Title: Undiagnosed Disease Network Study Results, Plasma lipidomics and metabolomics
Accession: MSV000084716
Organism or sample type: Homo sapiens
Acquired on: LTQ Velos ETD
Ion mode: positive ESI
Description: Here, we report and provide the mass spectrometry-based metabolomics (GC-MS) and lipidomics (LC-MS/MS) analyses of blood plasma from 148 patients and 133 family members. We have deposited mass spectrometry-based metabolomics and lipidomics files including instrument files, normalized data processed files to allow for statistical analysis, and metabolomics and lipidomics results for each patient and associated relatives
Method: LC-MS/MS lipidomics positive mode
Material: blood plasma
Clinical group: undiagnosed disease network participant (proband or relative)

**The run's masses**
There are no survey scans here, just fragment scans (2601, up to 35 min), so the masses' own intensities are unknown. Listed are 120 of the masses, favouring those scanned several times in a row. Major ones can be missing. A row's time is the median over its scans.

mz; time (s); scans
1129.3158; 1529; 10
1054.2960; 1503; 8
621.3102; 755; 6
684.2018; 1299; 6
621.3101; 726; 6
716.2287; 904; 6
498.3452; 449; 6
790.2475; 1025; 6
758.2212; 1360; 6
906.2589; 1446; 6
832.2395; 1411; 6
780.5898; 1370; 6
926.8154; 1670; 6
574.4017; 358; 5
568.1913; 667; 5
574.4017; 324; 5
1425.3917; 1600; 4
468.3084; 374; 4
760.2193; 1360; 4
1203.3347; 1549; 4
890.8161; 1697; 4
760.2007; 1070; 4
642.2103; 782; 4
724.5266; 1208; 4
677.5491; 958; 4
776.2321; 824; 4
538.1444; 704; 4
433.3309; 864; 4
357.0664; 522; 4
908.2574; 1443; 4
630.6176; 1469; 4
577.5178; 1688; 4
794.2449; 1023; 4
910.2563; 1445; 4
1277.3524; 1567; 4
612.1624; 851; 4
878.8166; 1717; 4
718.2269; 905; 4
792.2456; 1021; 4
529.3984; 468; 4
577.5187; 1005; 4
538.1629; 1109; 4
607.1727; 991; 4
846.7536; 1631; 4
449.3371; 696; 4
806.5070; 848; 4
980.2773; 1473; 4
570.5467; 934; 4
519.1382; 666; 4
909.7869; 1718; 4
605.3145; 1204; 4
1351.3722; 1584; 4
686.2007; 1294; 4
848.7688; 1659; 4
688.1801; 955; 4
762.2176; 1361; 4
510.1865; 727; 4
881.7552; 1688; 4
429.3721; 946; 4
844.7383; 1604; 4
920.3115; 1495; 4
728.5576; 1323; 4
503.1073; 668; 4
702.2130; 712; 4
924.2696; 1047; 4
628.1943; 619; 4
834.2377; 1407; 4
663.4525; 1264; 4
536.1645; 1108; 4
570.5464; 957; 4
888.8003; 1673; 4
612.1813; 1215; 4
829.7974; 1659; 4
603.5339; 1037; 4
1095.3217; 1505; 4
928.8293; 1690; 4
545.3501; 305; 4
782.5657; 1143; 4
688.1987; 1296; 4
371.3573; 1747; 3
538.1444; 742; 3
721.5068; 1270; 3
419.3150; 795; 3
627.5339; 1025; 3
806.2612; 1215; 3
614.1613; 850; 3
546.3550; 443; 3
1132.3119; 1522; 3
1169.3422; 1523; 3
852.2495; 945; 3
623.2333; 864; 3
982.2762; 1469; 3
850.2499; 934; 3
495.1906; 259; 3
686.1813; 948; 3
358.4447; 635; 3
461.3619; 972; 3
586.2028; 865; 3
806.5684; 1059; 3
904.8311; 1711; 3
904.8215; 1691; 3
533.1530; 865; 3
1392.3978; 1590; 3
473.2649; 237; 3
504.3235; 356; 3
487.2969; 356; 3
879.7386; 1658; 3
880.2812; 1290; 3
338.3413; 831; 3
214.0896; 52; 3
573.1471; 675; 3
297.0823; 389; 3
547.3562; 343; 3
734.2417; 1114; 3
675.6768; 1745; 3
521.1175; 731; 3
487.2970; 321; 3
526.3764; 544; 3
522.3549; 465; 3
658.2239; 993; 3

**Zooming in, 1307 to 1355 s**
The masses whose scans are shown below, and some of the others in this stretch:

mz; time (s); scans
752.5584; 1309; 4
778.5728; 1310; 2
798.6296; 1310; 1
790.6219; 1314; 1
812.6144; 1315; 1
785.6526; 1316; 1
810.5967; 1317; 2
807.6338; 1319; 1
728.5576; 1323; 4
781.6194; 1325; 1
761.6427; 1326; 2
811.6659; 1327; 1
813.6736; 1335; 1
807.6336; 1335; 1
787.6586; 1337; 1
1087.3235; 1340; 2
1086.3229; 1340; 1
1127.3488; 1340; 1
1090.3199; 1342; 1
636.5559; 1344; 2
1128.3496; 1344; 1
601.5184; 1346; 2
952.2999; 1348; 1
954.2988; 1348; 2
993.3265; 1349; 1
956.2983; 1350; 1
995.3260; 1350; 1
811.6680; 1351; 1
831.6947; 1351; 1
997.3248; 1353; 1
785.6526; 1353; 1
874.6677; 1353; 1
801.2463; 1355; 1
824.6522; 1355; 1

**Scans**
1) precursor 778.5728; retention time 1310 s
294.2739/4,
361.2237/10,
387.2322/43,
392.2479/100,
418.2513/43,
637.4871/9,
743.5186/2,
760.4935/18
Tentative composition C45H81NO7P+. This scan alone may not settle the call. Estimated probability 0.65.
Fragment ions: 387.2322: C27H31O2+ | 392.2479: C23H37O3P+• | 418.2513: C24H37NO3P+

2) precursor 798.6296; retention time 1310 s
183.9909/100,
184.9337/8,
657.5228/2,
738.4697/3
Tentative composition C46H87NO7P+. What was isolated is the M+2 isotope of that ion.

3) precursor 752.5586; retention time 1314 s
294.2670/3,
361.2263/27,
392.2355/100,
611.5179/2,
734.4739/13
Tentative composition C43H79NO7P+. This scan alone may not settle the call. Estimated probability 0.84.
Fragment ions: 361.2263: C21H31NO4+• | 392.2355: C22H35NO3P+

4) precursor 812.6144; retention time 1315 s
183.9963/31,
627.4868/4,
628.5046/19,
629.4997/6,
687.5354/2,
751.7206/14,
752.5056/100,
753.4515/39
Tentative composition C46H87NO8P+. This scan alone may not settle the call. Much of the strong signal is not assigned to this ion.

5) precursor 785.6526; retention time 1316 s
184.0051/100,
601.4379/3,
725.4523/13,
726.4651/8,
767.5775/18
Tentative composition C45H90N2O6P+. This scan alone may not settle the call.

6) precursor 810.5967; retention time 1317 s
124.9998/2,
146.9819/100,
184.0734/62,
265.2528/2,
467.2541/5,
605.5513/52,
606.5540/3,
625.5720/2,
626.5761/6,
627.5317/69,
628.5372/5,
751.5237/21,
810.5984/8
Composition C44H86NNaO8P+; not identified further. This scan alone may not settle the call. Estimated probability 0.92.
Fragment ions: 146.9819: C2H5NaO4P+ | 467.2541: C23H41NaO6P+ | 605.5513: C39H73O4+ | 627.5317: C39H72NaO4+ | 751.5237: C41H77NaO8P+ loss of C3H9N | 810.5984: precursor

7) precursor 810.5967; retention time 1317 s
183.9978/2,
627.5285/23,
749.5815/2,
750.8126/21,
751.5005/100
Composition C44H86NNaO8P+; not identified further. This scan alone may not settle the call. Much of the strong signal is not assigned to this ion.

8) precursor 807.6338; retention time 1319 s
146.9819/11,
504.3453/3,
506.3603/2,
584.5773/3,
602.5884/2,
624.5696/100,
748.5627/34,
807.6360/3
A weak lead: SM 40:2;O2, C45H89N2O6P, [M+Na]+. Estimated probability 0.51.
Fragment ions: 146.9819: C2H5NaO4P+ | 748.5627: C42H80NNaO6P+ loss of C3H9N | 807.6360: precursor

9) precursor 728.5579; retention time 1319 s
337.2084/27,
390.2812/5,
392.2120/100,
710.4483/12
Tentative composition C41H79NO7P+. Estimated probability 0.79. Likely class: Glycerophospholipids. This scan alone may not settle the call.

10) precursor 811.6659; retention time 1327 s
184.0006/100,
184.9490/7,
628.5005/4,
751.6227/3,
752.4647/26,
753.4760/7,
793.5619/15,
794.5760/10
Probably SM 42:3;O2, C47H91N2O6P, as [M+H]+. This scan alone may not settle the call. Estimated probability 0.80.
Fragment ions: 184.0006: C3H7NO6P+

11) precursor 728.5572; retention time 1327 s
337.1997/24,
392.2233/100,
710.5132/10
Tentative composition C41H79NO7P+. This scan alone may not settle the call.

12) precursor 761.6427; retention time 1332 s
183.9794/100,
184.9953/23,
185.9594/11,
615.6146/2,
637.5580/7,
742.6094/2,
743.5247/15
Tentative composition C43H88N2O6P+. What was isolated is the M+2 isotope of that ion.

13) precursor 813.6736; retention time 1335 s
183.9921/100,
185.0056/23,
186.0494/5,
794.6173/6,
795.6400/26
A weak lead: SM 42:3;O2, C47H91N2O6P, [M+H]+. What was isolated is the M+2 isotope of that ion. Estimated probability 0.64.

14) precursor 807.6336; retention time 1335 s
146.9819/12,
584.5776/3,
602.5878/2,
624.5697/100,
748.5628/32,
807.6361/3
A weak lead: SM 40:2;O2, C45H89N2O6P, [M+Na]+. Estimated probability 0.51.
Fragment ions: 146.9819: C2H5NaO4P+ | 748.5628: C42H80NNaO6P+ loss of C3H9N | 807.6361: precursor

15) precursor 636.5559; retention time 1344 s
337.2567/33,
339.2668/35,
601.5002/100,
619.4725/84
Composition C39H74NO5+; not identified further. This scan alone may not settle the call. Much of the strong signal is not assigned to this ion.

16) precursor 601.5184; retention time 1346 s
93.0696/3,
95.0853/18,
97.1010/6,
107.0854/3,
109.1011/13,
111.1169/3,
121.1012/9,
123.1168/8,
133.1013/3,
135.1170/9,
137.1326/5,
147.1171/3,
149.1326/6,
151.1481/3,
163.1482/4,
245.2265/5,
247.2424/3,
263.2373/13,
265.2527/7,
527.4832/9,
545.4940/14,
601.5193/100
Tentative composition C39H69O4+. Estimated probability 0.85.
Fragment ions: 93.0696: C7H9+ | 95.0853: C7H11+ | 97.1010: C7H13+ | 107.0854: C8H11+ | 109.1011: C8H13+ | 111.1169: C8H15+ | 121.1012: C9H13+ | 123.1168: C9H15+ | 133.1013: C10H13+ | 135.1170: C10H15+ | 137.1326: C10H17+ | 147.1171: C11H15+ | 149.1326: C11H17+ | 151.1481: C11H19+ | 163.1482: C12H19+ | 245.2265: C18H29+ | 247.2424: C18H31+ | 263.2373: C18H31O+ | 265.2527: C18H33O+ | 527.4832: C36H63O2+ loss of C3H6O2 | 545.4940: C36H65O3+ loss of C3H4O | 601.5193: precursor

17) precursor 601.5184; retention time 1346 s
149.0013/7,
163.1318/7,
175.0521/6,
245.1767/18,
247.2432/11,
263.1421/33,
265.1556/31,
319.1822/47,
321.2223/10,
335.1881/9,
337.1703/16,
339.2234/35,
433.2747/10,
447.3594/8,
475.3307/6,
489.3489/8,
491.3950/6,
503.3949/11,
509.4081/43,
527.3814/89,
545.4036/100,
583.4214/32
Tentative composition C39H69O4+. This scan alone may not settle the call. Much of the strong signal is not assigned to this ion.

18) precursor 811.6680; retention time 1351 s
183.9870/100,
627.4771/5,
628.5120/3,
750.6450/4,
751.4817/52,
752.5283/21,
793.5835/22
Composition C47H92N2O6P+; not identified further. This scan alone may not settle the call.

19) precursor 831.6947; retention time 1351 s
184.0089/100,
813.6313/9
Tentative composition C47H96N2O7P+. This scan alone may not settle the call.

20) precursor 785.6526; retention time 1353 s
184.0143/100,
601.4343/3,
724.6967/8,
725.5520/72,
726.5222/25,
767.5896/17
Tentative composition C45H90N2O6P+. This scan alone may not settle the call. Much of the strong signal is not assigned to this ion.

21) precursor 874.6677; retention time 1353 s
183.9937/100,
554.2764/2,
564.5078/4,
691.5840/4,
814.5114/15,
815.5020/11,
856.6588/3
Tentative composition C52H93NO7P+. This scan alone may not settle the call.

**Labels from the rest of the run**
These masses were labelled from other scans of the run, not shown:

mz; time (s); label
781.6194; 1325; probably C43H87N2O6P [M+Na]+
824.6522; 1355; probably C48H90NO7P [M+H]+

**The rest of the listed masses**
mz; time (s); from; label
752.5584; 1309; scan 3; tentatively C43H79NO7P+
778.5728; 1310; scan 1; tentatively C45H81NO7P+
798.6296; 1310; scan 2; perhaps an isotope peak of C46H87NO7P+
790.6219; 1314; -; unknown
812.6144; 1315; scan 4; tentatively C46H87NO8P+ (the spectrum may be mixed)
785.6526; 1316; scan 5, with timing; probably [M+H]+ of the molecule that gives 807.6338 (tentatively SM 40:2;O2)
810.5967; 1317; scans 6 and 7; probably C44H86NNaO8P+
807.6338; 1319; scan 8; tentatively SM 40:2;O2, C45H89N2O6P [M+Na]+
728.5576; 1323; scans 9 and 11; tentatively C41H79NO7P+
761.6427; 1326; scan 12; perhaps an isotope peak of C43H88N2O6P+
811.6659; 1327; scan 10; likely SM 42:3;O2, C47H91N2O6P [M+H]+
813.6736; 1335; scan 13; perhaps an isotope peak of C47H92N2O6P+
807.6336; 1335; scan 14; tentatively SM 40:2;O2, C45H89N2O6P [M+Na]+
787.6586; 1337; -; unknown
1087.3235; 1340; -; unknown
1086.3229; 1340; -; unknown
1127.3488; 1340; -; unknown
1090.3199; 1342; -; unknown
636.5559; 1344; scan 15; probably C39H74NO5+ (the spectrum may be mixed)
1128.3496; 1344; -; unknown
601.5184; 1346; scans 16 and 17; tentatively C39H69O4+
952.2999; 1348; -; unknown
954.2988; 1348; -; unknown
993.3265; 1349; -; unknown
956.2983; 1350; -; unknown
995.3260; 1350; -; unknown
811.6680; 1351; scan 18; probably C47H92N2O6P+
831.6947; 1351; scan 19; tentatively C47H96N2O7P+
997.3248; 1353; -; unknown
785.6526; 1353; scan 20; tentatively C45H90N2O6P+ (the spectrum may be mixed)
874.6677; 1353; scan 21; tentatively C52H93NO7P+
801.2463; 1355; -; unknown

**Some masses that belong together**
- At 1319 s, 2 masses probably come from one molecule, tentatively SM 40:2;O2 (C45H89N2O6P): 807.6338 [M+Na]+ and 785.6526 [M+H]+.